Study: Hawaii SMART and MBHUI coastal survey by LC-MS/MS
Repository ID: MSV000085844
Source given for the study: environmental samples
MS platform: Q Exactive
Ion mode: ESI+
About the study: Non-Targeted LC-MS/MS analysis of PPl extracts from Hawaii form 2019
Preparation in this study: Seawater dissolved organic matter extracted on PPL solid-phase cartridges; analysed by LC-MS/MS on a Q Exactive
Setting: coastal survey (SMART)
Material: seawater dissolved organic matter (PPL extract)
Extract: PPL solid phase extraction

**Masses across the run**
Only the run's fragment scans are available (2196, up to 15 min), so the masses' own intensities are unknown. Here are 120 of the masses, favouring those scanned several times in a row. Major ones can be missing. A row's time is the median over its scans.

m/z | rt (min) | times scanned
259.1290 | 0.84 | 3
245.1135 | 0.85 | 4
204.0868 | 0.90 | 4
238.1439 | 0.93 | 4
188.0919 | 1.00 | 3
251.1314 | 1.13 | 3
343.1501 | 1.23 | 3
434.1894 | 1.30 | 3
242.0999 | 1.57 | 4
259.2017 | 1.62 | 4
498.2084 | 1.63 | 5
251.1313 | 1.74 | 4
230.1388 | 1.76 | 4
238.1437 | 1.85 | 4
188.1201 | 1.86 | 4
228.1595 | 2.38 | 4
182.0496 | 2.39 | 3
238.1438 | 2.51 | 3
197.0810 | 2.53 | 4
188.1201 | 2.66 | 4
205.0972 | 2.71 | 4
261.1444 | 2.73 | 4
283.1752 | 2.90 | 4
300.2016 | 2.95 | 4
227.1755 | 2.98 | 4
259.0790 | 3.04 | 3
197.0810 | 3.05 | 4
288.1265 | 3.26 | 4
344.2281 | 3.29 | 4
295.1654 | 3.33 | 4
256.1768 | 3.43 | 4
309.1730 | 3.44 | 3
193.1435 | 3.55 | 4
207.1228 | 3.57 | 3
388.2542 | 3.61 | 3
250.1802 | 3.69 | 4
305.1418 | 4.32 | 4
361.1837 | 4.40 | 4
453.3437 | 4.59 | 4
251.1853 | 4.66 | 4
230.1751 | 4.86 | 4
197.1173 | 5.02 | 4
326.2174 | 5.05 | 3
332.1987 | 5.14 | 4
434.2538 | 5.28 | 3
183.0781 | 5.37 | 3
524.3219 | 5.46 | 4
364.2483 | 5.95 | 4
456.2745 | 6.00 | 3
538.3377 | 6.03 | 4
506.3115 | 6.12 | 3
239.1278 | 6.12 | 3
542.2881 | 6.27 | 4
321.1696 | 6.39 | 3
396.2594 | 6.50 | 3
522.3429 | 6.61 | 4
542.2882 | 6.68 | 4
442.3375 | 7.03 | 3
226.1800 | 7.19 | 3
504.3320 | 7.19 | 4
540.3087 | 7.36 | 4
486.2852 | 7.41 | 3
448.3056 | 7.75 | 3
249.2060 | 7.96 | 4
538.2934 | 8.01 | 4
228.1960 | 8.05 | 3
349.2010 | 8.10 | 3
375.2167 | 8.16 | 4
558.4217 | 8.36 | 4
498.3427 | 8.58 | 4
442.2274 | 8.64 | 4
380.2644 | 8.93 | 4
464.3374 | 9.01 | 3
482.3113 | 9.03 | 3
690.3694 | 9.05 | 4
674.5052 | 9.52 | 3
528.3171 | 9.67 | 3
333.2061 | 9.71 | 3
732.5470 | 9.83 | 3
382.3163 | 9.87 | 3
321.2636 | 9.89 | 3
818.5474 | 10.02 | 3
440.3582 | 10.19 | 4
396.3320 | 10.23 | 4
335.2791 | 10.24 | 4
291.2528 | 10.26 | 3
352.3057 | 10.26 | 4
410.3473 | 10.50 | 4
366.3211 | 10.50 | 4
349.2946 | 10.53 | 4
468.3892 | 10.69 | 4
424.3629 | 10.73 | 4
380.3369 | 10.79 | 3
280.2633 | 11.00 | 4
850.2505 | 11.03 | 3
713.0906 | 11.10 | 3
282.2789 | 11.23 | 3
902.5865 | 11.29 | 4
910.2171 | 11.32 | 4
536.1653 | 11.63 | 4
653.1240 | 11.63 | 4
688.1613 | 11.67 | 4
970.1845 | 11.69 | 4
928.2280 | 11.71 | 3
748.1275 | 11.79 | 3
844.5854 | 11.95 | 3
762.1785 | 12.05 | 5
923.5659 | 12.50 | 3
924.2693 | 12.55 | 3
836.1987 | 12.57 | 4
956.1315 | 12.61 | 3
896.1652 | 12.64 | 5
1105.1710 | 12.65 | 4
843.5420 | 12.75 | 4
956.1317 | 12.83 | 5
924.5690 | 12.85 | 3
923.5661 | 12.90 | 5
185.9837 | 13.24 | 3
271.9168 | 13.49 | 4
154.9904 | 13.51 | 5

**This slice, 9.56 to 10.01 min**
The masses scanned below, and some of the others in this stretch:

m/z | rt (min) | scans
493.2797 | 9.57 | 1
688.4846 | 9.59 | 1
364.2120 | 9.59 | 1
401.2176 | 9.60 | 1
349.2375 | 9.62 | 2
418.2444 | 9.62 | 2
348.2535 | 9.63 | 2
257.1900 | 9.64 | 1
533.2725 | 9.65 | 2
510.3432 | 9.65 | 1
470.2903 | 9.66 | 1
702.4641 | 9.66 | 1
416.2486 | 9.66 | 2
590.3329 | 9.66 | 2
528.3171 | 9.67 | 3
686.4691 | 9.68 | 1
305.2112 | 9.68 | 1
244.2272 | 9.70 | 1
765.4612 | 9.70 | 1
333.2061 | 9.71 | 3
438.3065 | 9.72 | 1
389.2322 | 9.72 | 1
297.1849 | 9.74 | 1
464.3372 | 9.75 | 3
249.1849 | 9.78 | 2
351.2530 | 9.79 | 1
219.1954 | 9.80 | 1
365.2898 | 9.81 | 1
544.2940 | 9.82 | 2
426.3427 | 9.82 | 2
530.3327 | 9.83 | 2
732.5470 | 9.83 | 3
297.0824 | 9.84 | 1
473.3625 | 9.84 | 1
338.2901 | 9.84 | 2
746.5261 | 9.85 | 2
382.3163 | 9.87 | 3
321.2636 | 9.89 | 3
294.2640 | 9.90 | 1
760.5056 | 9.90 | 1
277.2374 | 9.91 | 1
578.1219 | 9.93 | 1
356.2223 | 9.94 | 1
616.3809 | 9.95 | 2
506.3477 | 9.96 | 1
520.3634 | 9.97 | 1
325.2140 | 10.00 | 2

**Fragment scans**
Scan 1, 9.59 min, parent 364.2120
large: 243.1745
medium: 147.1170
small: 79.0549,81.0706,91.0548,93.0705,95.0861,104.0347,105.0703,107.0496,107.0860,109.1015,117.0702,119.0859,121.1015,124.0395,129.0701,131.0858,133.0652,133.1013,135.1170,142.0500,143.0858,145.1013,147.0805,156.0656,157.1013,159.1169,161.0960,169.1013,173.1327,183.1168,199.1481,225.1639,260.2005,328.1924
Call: Ion formula C20H30NO5+; adduct and structure open. Estimated probability 1.00.
Assigned peaks: 328.1924 = C20H26NO3+ (loss of 2 H2O); 260.2005 = C17H26NO+ (loss of C3H4O4); 243.1745 = C17H23O+ (loss of C3H7NO4); 225.1639 = C17H21+ (loss of C3H9NO5); 159.1169 = C12H15+; 156.0656 = C7H10NO3+; 147.1170 = C11H15+; 145.1013 = C11H13+; 143.0858 = C11H11+; 135.1170 = C10H15+; 133.1013 = C10H13+; 131.0858 = C10H11+; 121.1015 = C9H13+; 119.0859 = C9H11+; 117.0702 = C9H9+; 109.1015 = C8H13+; 107.0860 = C8H11+; 107.0496 = C7H7O+; 105.0703 = C8H9+; 104.0347 = C3H6NO3+; 95.0861 = C7H11+; 93.0705 = C7H9+; 91.0548 = C7H7+; 81.0706 = C6H9+; 79.0549 = C6H7+

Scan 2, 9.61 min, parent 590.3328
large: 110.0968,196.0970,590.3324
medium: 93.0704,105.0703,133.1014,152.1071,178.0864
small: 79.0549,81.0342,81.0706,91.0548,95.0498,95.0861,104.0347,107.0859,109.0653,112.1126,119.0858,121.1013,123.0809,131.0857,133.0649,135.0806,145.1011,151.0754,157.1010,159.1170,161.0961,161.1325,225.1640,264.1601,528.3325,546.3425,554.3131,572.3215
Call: Best formula C32H47NO9 as [M+H]+; not identified further.
Assigned peaks: 590.3324 = C32H48NO9+ precursor; 572.3215 = C32H46NO8+ (loss of H2O); 554.3131 = C32H44NO7+ (loss of 2 H2O); 546.3425 = C31H48NO7+ (loss of CO2); 528.3325 = C31H46NO6+ (loss of CH2O3); 264.1601 = C15H22NO3+; 225.1640 = C17H21+; 196.0970 = C10H14NO3+; 178.0864 = C10H12NO2+; 161.1325 = C12H17+; 161.0961 = C11H13O+; 159.1170 = C12H15+; 157.1010 = C12H13+; 152.1071 = C9H14NO+; 151.0754 = C9H11O2+; 145.1011 = C11H13+; 135.0806 = C9H11O+; 133.1014 = C10H13+; 133.0649 = C9H9O+; 131.0857 = C10H11+; 123.0809 = C8H11O+; 121.1013 = C9H13+; 119.0858 = C9H11+; 112.1126 = C7H14N+; 110.0968 = C7H12N+; 109.0653 = C7H9O+; 107.0859 = C8H11+; 105.0703 = C8H9+; 104.0347 = C3H6NO3+; 95.0861 = C7H11+; 95.0498 = C6H7O+; 93.0704 = C7H9+; 91.0548 = C7H7+; 81.0706 = C6H9+; 81.0342 = C5H5O+; 79.0549 = C6H7+

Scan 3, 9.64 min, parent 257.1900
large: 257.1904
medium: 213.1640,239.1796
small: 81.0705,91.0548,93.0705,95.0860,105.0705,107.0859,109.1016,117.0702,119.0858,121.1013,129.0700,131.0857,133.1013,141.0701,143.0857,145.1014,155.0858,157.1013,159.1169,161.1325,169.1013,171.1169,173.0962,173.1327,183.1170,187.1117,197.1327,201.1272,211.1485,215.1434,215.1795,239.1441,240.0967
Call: Ion formula C18H25O+; adduct and structure open. Estimated probability 1.00.
Assigned peaks: 257.1904 = C18H25O+ precursor; 239.1796 = C18H23+ (loss of H2O); 215.1795 = C16H23+ (loss of C2H2O); 215.1434 = C15H19O+ (loss of C3H6); 213.1640 = C16H21+ (loss of C2H4O); 211.1485 = C16H19+ (loss of C2H6O); 201.1272 = C14H17O+ (loss of C4H8); 197.1327 = C15H17+ (loss of C3H8O); 187.1117 = C13H15O+ (loss of C5H10); 183.1170 = C14H15+ (loss of C4H10O); 173.1327 = C13H17+ (loss of C5H8O); 173.0962 = C12H13O+ (loss of C6H12); 171.1169 = C13H15+ (loss of C5H10O); 169.1013 = C13H13+ (loss of C5H12O); 161.1325 = C12H17+ (loss of C6H8O); 159.1169 = C12H15+ (loss of C6H10O); 157.1013 = C12H13+ (loss of C6H12O); 155.0858 = C12H11+ (loss of C6H14O); 145.1014 = C11H13+ (loss of C7H12O); 143.0857 = C11H11+ (loss of C7H14O); 141.0701 = C11H9+ (loss of C7H16O); 133.1013 = C10H13+ (loss of C8H12O); 131.0857 = C10H11+ (loss of C8H14O); 129.0700 = C10H9+ (loss of C8H16O); 121.1013 = C9H13+ (loss of C9H12O); 119.0858 = C9H11+ (loss of C9H14O); 117.0702 = C9H9+ (loss of C9H16O); 109.1016 = C8H13+ (loss of C10H12O); 107.0859 = C8H11+ (loss of C10H14O); 105.0705 = C8H9+ (loss of C10H16O); 95.0860 = C7H11+ (loss of C11H14O); 93.0705 = C7H9+ (loss of C11H16O); 91.0548 = C7H7+ (loss of C11H18O); 81.0705 = C6H9+ (loss of C12H16O)

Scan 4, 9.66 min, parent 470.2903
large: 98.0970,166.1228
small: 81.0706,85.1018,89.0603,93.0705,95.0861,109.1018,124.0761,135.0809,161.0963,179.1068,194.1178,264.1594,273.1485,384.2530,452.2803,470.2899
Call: Ion formula probably C28H40NO5+. Estimated probability 0.58.
Assigned peaks: 470.2899 = C28H40NO5+ precursor; 166.1228 = C10H16NO+; 98.0970 = C6H12N+

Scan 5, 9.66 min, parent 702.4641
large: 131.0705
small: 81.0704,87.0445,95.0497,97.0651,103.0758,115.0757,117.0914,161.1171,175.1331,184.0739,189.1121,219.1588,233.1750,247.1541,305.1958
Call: Ion C33H68NO14+, likely [M+NH4]+ of C33H64O14; structure open. Estimated probability 0.90. Class: Carboxylic acids and derivatives.
Assigned peaks: 189.1121 = C9H17O4+; 175.1331 = C9H19O3+; 131.0705 = C6H11O3+; 117.0914 = C6H13O2+; 115.0757 = C6H11O2+; 103.0758 = C5H11O2+

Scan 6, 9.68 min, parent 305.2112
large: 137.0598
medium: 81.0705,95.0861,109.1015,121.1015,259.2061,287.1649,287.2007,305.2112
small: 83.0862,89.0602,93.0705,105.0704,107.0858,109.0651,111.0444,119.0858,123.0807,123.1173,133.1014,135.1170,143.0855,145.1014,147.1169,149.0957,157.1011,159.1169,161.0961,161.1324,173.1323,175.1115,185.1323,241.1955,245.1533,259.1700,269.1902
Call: Ion formula C19H29O3+; adduct and structure open. Estimated probability 0.98.
Assigned peaks: 305.2112 = C19H29O3+ precursor; 287.2007 = C19H27O2+ (loss of H2O); 269.1902 = C19H25O+ (loss of 2 H2O); 259.2061 = C18H27O+ (loss of CH2O2); 259.1700 = C17H23O2+ (loss of C2H6O); 245.1533 = C16H21O2+ (loss of C3H8O); 241.1955 = C18H25+ (loss of CH2O2 + H2O); 185.1323 = C14H17+ (loss of C5H12O3); 175.1115 = C12H15O+ (loss of C7H14O2); 173.1323 = C13H17+ (loss of C6H12O3); 161.1324 = C12H17+ (loss of C7H12O3); 161.0961 = C11H13O+ (loss of C8H16O2); 159.1169 = C12H15+ (loss of C7H14O3); 157.1011 = C12H13+ (loss of C7H16O3); 149.0957 = C10H13O+ (loss of C9H16O2); 147.1169 = C11H15+ (loss of C8H14O3); 145.1014 = C11H13+ (loss of C8H16O3); 143.0855 = C11H11+ (loss of C8H18O3); 137.0598 = C8H9O2+ (loss of C11H20O); 135.1170 = C10H15+ (loss of C9H14O3); 133.1014 = C10H13+ (loss of C9H16O3); 123.1173 = C9H15+ (loss of C10H14O3); 123.0807 = C8H11O+ (loss of C11H18O2); 121.1015 = C9H13+ (loss of C10H16O3); 119.0858 = C9H11+ (loss of C10H18O3); 111.0444 = C6H7O2+ (loss of C13H22O); 109.1015 = C8H13+ (loss of C11H16O3); 109.0651 = C7H9O+ (loss of C12H20O2); 107.0858 = C8H11+ (loss of C11H18O3); 105.0704 = C8H9+; 95.0861 = C7H11+; 93.0705 = C7H9+; 83.0862 = C6H11+; 81.0705 = C6H9+

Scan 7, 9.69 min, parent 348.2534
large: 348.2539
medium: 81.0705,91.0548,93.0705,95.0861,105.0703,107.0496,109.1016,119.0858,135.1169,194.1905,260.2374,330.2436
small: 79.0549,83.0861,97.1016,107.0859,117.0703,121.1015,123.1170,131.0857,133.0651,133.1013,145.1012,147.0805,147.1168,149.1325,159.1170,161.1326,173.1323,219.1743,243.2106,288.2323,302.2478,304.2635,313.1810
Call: Ion formula C21H34NO3+; adduct and structure open. Estimated probability 1.00.
Assigned peaks: 348.2539 = C21H34NO3+ precursor; 330.2436 = C21H32NO2+ (loss of H2O); 304.2635 = C20H34NO+ (loss of CO2); 302.2478 = C20H32NO+ (loss of CH2O2); 288.2323 = C19H30NO+ (loss of C2H4O2); 260.2374 = C18H30N+ (loss of C3H4O3); 243.2106 = C18H27+ (loss of C3H7NO3); 219.1743 = C15H23O+ (loss of C6H11NO2); 194.1905 = C13H24N+ (loss of C8H10O3); 173.1323 = C13H17+ (loss of C8H17NO3); 161.1326 = C12H17+ (loss of C9H17NO3); 159.1170 = C12H15+ (loss of C9H19NO3); 149.1325 = C11H17+ (loss of C10H17NO3); 147.1168 = C11H15+; 147.0805 = C10H11O+; 145.1012 = C11H13+; 135.1169 = C10H15+; 133.1013 = C10H13+; 133.0651 = C9H9O+; 131.0857 = C10H11+; 123.1170 = C9H15+; 121.1015 = C9H13+; 119.0858 = C9H11+; 117.0703 = C9H9+; 109.1016 = C8H13+; 107.0859 = C8H11+; 107.0496 = C7H7O+; 105.0703 = C8H9+; 97.1016 = C7H13+; 95.0861 = C7H11+; 93.0705 = C7H9+; 91.0548 = C7H7+; 83.0861 = C6H11+; 81.0705 = C6H9+; 79.0549 = C6H7+

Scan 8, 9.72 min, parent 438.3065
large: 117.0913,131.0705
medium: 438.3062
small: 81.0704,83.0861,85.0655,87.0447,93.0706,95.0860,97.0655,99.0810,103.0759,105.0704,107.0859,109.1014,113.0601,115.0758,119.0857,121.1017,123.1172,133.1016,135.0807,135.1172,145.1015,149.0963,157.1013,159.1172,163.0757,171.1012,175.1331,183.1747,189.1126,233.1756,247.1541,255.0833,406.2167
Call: Tentative formulas, best first: C21H44NO8+, score 0.75. The first would be C21H40O8 as [M+NH4]+. If C21H44NO8+: fragment formulas: 247.1541 C12H23O5+, 189.1126 C9H17O4+, 175.1331 C9H19O3+, 163.0757 C10H11O2+, 157.1013 C12H13+, 149.0963 C10H13O+, 145.1015 C11H13+, 133.1016 C10H13+, 131.0705 C6H11O3+, 121.1017 C9H13+, 117.0913 C6H13O2+, 115.0758 C6H11O2+, 109.1014 C8H13+, 107.0859 C8H11+, 103.0759 C5H11O2+, 99.0810 C6H11O+, 95.0860 C7H11+, 87.0447 C4H7O2+, 81.0704 C6H9+. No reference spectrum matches.

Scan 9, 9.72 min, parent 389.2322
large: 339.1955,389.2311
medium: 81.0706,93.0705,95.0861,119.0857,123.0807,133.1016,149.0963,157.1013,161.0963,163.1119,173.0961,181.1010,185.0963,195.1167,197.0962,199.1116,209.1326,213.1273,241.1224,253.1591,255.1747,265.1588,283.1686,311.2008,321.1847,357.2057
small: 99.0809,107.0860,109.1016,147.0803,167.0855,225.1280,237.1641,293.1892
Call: Ion formula probably C23H33O5+. Estimated probability 0.79.
Assigned peaks: 389.2311 = C23H33O5+ precursor; 357.2057 = C22H29O4+ (loss of CH4O); 339.1955 = C22H27O3+; 321.1847 = C22H25O2+; 311.2008 = C21H27O2+ (loss of C2H6O3); 255.1747 = C18H23O+ (loss of C5H10O4); 253.1591 = C18H21O+ (loss of C5H12O4); 241.1224 = C16H17O2+ (loss of C7H16O3); 237.1641 = C18H21+ (loss of C5H12O5); 225.1280 = C16H17O+ (loss of C7H16O4); 213.1273 = C15H17O+ (loss of C8H16O4); 209.1326 = C16H17+ (loss of C7H16O5); 199.1116 = C14H15O+ (loss of C9H18O4); 197.0962 = C14H13O+ (loss of C9H20O4); 195.1167 = C15H15+ (loss of C8H18O5); 185.0963 = C13H13O+; 181.1010 = C14H13+; 173.0961 = C12H13O+; 167.0855 = C13H11+; 163.1119 = C11H15O+; 161.0963 = C11H13O+; 157.1013 = C12H13+; 149.0963 = C10H13O+; 147.0803 = C10H11O+; 133.1016 = C10H13+; 123.0807 = C8H11O+; 119.0857 = C9H11+; 109.1016 = C8H13+; 107.0860 = C8H11+; 99.0809 = C6H11O+; 95.0861 = C7H11+; 93.0705 = C7H9+; 81.0706 = C6H9+

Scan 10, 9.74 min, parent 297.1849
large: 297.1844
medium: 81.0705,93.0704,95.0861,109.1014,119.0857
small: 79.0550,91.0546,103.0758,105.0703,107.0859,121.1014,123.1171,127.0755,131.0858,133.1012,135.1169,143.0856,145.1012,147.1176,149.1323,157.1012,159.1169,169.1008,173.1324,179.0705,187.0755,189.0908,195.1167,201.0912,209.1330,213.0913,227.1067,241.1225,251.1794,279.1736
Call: Ion formula C20H25O2+; adduct and structure open. Estimated probability 0.99.
Assigned peaks: 297.1844 = C20H25O2+ precursor; 251.1794 = C19H23+ (loss of CH2O2); 241.1225 = C16H17O2+ (loss of C4H8); 227.1067 = C15H15O2+ (loss of C5H10); 213.0913 = C14H13O2+ (loss of C6H12); 209.1330 = C16H17+ (loss of C4H8O2); 201.0912 = C13H13O2+ (loss of C7H12); 195.1167 = C15H15+ (loss of C5H10O2); 189.0908 = C12H13O2+ (loss of C8H12); 187.0755 = C12H11O2+ (loss of C8H14); 173.1324 = C13H17+ (loss of C7H8O2); 169.1008 = C13H13+ (loss of C7H12O2); 159.1169 = C12H15+ (loss of C8H10O2); 157.1012 = C12H13+ (loss of C8H12O2); 149.1323 = C11H17+ (loss of C9H8O2); 147.1176 = C11H15+ (loss of C9H10O2); 145.1012 = C11H13+ (loss of C9H12O2); 143.0856 = C11H11+ (loss of C9H14O2); 135.1169 = C10H15+ (loss of C10H10O2); 133.1012 = C10H13+ (loss of C10H12O2); 131.0858 = C10H11+ (loss of C10H14O2); 127.0755 = C7H11O2+ (loss of C13H14); 123.1171 = C9H15+ (loss of C11H10O2); 121.1014 = C9H13+ (loss of C11H12O2); 119.0857 = C9H11+ (loss of C11H14O2); 109.1014 = C8H13+ (loss of C12H12O2); 107.0859 = C8H11+ (loss of C12H14O2); 105.0703 = C8H9+ (loss of C12H16O2); 103.0758 = C5H11O2+ (loss of C15H14); 95.0861 = C7H11+; 93.0704 = C7H9+; 91.0546 = C7H7+; 81.0705 = C6H9+; 79.0550 = C6H7+

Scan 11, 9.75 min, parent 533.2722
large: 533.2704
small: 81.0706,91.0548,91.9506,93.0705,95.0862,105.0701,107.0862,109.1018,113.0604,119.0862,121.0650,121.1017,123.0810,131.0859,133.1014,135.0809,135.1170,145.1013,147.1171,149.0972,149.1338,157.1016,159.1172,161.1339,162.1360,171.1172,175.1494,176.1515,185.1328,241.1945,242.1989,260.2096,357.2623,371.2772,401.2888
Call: Ion formula probably C27H42NaO9+. Estimated probability 0.82.
Assigned peaks: 533.2704 = C27H42NaO9+ precursor; 185.1328 = C14H17+; 175.1494 = C13H19+; 171.1172 = C13H15+; 159.1172 = C12H15+; 157.1016 = C12H13+; 149.1338 = C11H17+; 149.0972 = C10H13O+; 147.1171 = C11H15+; 145.1013 = C11H13+; 135.1170 = C10H15+; 135.0809 = C9H11O+; 133.1014 = C10H13+; 131.0859 = C10H11+; 123.0810 = C8H11O+; 121.1017 = C9H13+; 121.0650 = C8H9O+; 119.0862 = C9H11+; 113.0604 = C6H9O2+; 109.1018 = C8H13+; 107.0862 = C8H11+; 105.0701 = C8H9+; 95.0862 = C7H11+; 93.0705 = C7H9+; 91.0548 = C7H7+; 81.0706 = C6H9+

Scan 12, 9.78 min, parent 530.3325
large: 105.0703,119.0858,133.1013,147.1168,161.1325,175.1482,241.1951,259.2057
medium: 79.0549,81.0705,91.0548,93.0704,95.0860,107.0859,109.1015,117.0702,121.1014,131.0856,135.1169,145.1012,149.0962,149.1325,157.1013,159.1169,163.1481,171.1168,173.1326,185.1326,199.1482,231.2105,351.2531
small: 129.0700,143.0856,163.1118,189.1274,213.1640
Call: Ion C27H48NO9+, likely [M+NH4]+ of C27H44O9; structure open. Estimated probability 0.97.
Assigned peaks: 351.2531 = C21H35O4+ (loss of C6H13NO5); 259.2057 = C18H27O+; 241.1951 = C18H25+; 231.2105 = C17H27+; 213.1640 = C16H21+; 199.1482 = C15H19+; 189.1274 = C13H17O+; 185.1326 = C14H17+; 175.1482 = C13H19+; 173.1326 = C13H17+; 171.1168 = C13H15+; 163.1481 = C12H19+; 163.1118 = C11H15O+; 161.1325 = C12H17+; 159.1169 = C12H15+; 157.1013 = C12H13+; 149.1325 = C11H17+; 149.0962 = C10H13O+; 147.1168 = C11H15+; 145.1012 = C11H13+; 143.0856 = C11H11+; 135.1169 = C10H15+; 133.1013 = C10H13+; 131.0856 = C10H11+; 129.0700 = C10H9+; 121.1014 = C9H13+; 119.0858 = C9H11+; 117.0702 = C9H9+; 109.1015 = C8H13+; 107.0859 = C8H11+; 105.0703 = C8H9+; 95.0860 = C7H11+; 93.0704 = C7H9+; 91.0548 = C7H7+; 81.0705 = C6H9+; 79.0549 = C6H7+

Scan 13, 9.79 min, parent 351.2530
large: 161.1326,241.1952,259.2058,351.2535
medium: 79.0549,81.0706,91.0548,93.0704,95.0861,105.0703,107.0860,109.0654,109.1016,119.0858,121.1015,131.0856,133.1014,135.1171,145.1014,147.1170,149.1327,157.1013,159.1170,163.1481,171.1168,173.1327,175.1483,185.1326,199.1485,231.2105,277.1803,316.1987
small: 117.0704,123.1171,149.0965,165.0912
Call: Ion formula C21H35O4+; adduct and structure open. Estimated probability 1.00.
Assigned peaks: 351.2535 = C21H35O4+ precursor; 277.1803 = C17H25O3+ (loss of C4H10O); 259.2058 = C18H27O+ (loss of C3H8O3); 241.1952 = C18H25+; 231.2105 = C17H27+ (loss of C4H8O4); 185.1326 = C14H17+; 175.1483 = C13H19+ (loss of C8H16O4); 173.1327 = C13H17+ (loss of C8H18O4); 171.1168 = C13H15+; 165.0912 = C10H13O2+ (loss of C11H22O2); 163.1481 = C12H19+ (loss of C9H16O4); 161.1326 = C12H17+ (loss of C9H18O4); 159.1170 = C12H15+ (loss of C9H20O4); 157.1013 = C12H13+; 149.1327 = C11H17+; 149.0965 = C10H13O+; 147.1170 = C11H15+; 145.1014 = C11H13+; 135.1171 = C10H15+; 133.1014 = C10H13+; 131.0856 = C10H11+; 123.1171 = C9H15+; 121.1015 = C9H13+; 119.0858 = C9H11+; 117.0704 = C9H9+; 109.1016 = C8H13+; 109.0654 = C7H9O+; 107.0860 = C8H11+; 105.0703 = C8H9+; 95.0861 = C7H11+; 93.0704 = C7H9+; 91.0548 = C7H7+; 81.0706 = C6H9+; 79.0549 = C6H7+

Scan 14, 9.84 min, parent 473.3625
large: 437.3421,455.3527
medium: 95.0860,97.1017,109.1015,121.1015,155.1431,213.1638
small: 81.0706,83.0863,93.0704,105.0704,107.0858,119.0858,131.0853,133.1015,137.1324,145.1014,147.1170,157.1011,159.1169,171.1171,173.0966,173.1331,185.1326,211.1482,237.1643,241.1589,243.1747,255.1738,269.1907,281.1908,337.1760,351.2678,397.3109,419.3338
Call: Ion formula C30H49O4+; adduct and structure open. Estimated probability 1.00.
Assigned peaks: 455.3527 = C30H47O3+ (loss of H2O); 437.3421 = C30H45O2+ (loss of 2 H2O); 397.3109 = C27H41O2+ (loss of C3H8O2); 269.1907 = C19H25O+; 243.1747 = C17H23O+; 241.1589 = C17H21O+; 237.1643 = C18H21+; 213.1638 = C16H21+; 211.1482 = C16H19+; 185.1326 = C14H17+; 173.1331 = C13H17+; 173.0966 = C12H13O+; 171.1171 = C13H15+; 159.1169 = C12H15+; 157.1011 = C12H13+; 155.1431 = C10H19O+; 147.1170 = C11H15+; 145.1014 = C11H13+; 137.1324 = C10H17+; 133.1015 = C10H13+; 131.0853 = C10H11+; 121.1015 = C9H13+; 119.0858 = C9H11+; 109.1015 = C8H13+; 107.0858 = C8H11+; 105.0704 = C8H9+; 97.1017 = C7H13+; 95.0860 = C7H11+; 93.0704 = C7H9+; 83.0863 = C6H11+; 81.0706 = C6H9+

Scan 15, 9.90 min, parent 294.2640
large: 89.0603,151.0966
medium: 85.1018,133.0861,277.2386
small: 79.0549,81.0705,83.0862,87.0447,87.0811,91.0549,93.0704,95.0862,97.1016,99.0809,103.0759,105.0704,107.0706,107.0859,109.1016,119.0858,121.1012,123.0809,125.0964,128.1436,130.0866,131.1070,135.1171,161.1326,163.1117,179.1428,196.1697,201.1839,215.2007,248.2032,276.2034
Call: Ion C15H36NO4+, likely [M+NH4]+ of C15H32O4; structure open. Estimated probability 0.98. Class: Organooxygen compounds.
Assigned peaks: 277.2386 = C15H33O4+ (loss of NH3); 215.2007 = C13H27O2+; 151.0966 = C6H15O4+ (loss of C9H21N); 107.0706 = C4H11O3+ (loss of C11H25NO); 85.1018 = C6H13+
Structure candidates for C15H32O4 [M+NH4]+, most likely first: 2-[2-(2-nonoxyethoxy)ethoxy]ethanol, CCCCCCCCCOCCOCCOCCO (0.45); 2-[2-[2-(7-methyloctoxy)ethoxy]ethoxy]ethanol, CC(C)CCCCCCOCCOCCOCCO (0.04); something else (0.51)

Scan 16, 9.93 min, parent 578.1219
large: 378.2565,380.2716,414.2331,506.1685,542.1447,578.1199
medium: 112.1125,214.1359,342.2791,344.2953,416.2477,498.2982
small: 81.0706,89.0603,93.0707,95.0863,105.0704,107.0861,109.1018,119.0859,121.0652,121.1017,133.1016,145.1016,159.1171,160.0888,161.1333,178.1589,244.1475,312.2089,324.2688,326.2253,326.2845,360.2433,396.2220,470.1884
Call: By mass alone: 145.1016 C11H13+, 133.1016 C10H13+, 121.1017 C9H13+, 119.0859 C9H11+, 112.1125 C7H14N+, 109.1018 C8H13+, 107.0861 C8H11+, 105.0704 C8H9+, 95.0863 C7H11+, 89.0603 C4H9O2+, 81.0706 C6H9+. No formula scored well. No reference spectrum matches.

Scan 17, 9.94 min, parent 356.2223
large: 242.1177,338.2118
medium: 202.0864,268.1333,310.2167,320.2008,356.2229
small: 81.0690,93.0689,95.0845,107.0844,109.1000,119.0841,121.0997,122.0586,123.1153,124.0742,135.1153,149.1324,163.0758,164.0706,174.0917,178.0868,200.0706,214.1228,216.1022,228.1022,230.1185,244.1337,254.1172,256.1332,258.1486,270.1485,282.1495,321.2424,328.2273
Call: Ion formula C22H30NO3+; adduct and structure open. Estimated probability 1.00.
Assigned peaks: 356.2229 = C22H30NO3+ precursor; 338.2118 = C22H28NO2+ (loss of H2O); 328.2273 = C21H30NO2+ (loss of CO); 320.2008 = C22H26NO+ (loss of 2 H2O); 310.2167 = C21H28NO+ (loss of CH2O2); 282.1495 = C18H20NO2+ (loss of C4H10O); 268.1333 = C17H18NO2+ (loss of C5H12O); 258.1486 = C16H20NO2+ (loss of C6H10O); 256.1332 = C16H18NO2+ (loss of C6H12O); 242.1177 = C15H16NO2+ (loss of C7H14O); 228.1022 = C14H14NO2+ (loss of C8H16O); 216.1022 = C13H14NO2+ (loss of C9H16O); 214.1228 = C14H16NO+ (loss of C8H14O2); 202.0864 = C12H12NO2+ (loss of C10H18O); 200.0706 = C12H10NO2+ (loss of C10H20O); 174.0917 = C11H12NO+ (loss of C11H18O2)

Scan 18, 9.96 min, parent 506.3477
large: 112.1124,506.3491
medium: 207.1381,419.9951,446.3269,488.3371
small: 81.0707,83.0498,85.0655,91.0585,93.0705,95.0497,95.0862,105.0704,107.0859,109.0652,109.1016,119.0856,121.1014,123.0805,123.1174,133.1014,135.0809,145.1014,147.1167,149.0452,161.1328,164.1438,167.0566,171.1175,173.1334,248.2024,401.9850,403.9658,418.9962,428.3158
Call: Ion formula C29H48NO6+; adduct and structure open. Estimated probability 0.94.
Assigned peaks: 506.3491 = C29H48NO6+ precursor; 488.3371 = C29H46NO5+ (loss of H2O); 446.3269 = C27H44NO4+ (loss of C2H4O2); 428.3158 = C27H42NO3+ (loss of C2H6O3); 248.2024 = C16H26NO+; 207.1381 = C13H19O2+; 173.1334 = C13H17+; 164.1438 = C11H18N+; 149.0452 = C5H9O5+; 145.1014 = C11H13+; 135.0809 = C9H11O+; 133.1014 = C10H13+; 123.0805 = C8H11O+; 121.1014 = C9H13+; 119.0856 = C9H11+; 112.1124 = C7H14N+; 109.1016 = C8H13+; 109.0652 = C7H9O+; 107.0859 = C8H11+; 95.0862 = C7H11+; 95.0497 = C6H7O+; 93.0705 = C7H9+; 83.0498 = C5H7O+; 81.0707 = C6H9+

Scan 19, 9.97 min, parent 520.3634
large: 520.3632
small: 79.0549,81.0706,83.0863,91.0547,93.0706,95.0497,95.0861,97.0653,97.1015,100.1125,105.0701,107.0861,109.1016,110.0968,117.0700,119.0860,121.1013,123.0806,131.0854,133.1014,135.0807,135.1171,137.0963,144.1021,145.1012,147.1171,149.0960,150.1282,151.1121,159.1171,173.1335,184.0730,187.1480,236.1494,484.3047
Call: [M+H]+ of LDGTS 20:5, C30H49NO6 (rule-based lipid annotation).
Assigned peaks: 520.3632 = C30H50NO6+ precursor; 236.1494 = C10H22NO5+; 187.1480 = C14H19+; 173.1335 = C13H17+; 159.1171 = C12H15+; 151.1121 = C10H15O+; 150.1282 = C10H16N+; 149.0960 = C10H13O+; 147.1171 = C11H15+; 145.1012 = C11H13+; 144.1021 = C7H14NO2+; 137.0963 = C9H13O+; 135.1171 = C10H15+; 135.0807 = C9H11O+; 133.1014 = C10H13+; 131.0854 = C10H11+; 123.0806 = C8H11O+; 121.1013 = C9H13+; 119.0860 = C9H11+; 117.0700 = C9H9+; 110.0968 = C7H12N+; 109.1016 = C8H13+; 107.0861 = C8H11+; 105.0701 = C8H9+; 100.1125 = C6H14N+; 97.1015 = C7H13+; 97.0653 = C6H9O+; 95.0861 = C7H11+; 95.0497 = C6H7O+; 93.0706 = C7H9+; 91.0547 = C7H7+; 83.0863 = C6H11+; 81.0706 = C6H9+; 79.0549 = C6H7+

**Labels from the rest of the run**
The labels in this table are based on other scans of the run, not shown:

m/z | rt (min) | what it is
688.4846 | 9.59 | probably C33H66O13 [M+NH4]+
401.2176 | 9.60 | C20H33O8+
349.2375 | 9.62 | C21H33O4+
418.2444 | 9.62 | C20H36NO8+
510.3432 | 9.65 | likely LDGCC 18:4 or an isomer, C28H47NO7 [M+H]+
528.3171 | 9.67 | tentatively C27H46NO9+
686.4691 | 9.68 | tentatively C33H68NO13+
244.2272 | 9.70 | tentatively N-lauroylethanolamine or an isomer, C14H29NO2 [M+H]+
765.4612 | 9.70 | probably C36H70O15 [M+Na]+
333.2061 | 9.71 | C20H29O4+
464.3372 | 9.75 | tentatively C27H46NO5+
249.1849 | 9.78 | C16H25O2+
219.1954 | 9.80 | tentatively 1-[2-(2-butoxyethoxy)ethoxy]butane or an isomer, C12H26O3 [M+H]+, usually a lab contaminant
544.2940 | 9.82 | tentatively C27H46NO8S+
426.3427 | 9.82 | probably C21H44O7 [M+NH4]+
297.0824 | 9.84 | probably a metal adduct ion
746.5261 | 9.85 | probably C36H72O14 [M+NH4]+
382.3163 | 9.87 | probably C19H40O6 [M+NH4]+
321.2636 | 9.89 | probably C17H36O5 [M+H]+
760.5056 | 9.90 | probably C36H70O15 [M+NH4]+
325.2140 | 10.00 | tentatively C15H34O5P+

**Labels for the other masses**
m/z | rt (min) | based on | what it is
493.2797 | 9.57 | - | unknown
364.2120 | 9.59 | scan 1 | C20H30NO5+
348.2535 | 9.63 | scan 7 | C21H34NO3+
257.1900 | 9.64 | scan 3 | C18H25O+
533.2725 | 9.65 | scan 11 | tentatively C27H42NaO9+
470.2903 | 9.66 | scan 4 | tentatively C28H40NO5+
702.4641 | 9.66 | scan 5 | probably C33H64O14 [M+NH4]+
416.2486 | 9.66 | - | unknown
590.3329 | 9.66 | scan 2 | probably C32H47NO9 [M+H]+
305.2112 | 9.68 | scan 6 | C19H29O3+
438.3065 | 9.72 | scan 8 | unknown
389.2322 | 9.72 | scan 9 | tentatively C23H33O5+
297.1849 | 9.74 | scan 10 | C20H25O2+
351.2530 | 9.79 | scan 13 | C21H35O4+
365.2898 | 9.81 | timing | probably [M+H]+ of the molecule that gives 382.3163 (C19H40O6)
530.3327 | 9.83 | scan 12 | probably C27H44O9 [M+NH4]+
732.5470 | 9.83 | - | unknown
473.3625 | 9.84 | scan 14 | C30H49O4+
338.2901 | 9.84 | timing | probably [M+NH4]+ of the molecule that gives 321.2636 (C17H36O5)
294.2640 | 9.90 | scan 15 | probably C15H32O4 [M+NH4]+
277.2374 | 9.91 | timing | probably [M+H]+ of the molecule that gives 294.2640 (C15H32O4)
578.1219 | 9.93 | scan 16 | unknown
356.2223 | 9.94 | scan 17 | C22H30NO3+
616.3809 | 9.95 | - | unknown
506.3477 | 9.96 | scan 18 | C29H48NO6+
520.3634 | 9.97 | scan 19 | LDGTS 20:5, C30H49NO6 [M+H]+

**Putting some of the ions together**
- At 9.87 min, 2 masses probably come from one molecule, C19H40O6: 382.3163 [M+NH4]+ and 365.2898 [M+H]+.
- At 9.89 min, 2 masses probably come from one molecule, C17H36O5: 321.2636 [M+H]+ and 338.2901 [M+NH4]+.
- At 9.90 min, 2 masses probably come from one molecule, C15H32O4: 294.2640 [M+NH4]+ and 277.2374 [M+H]+.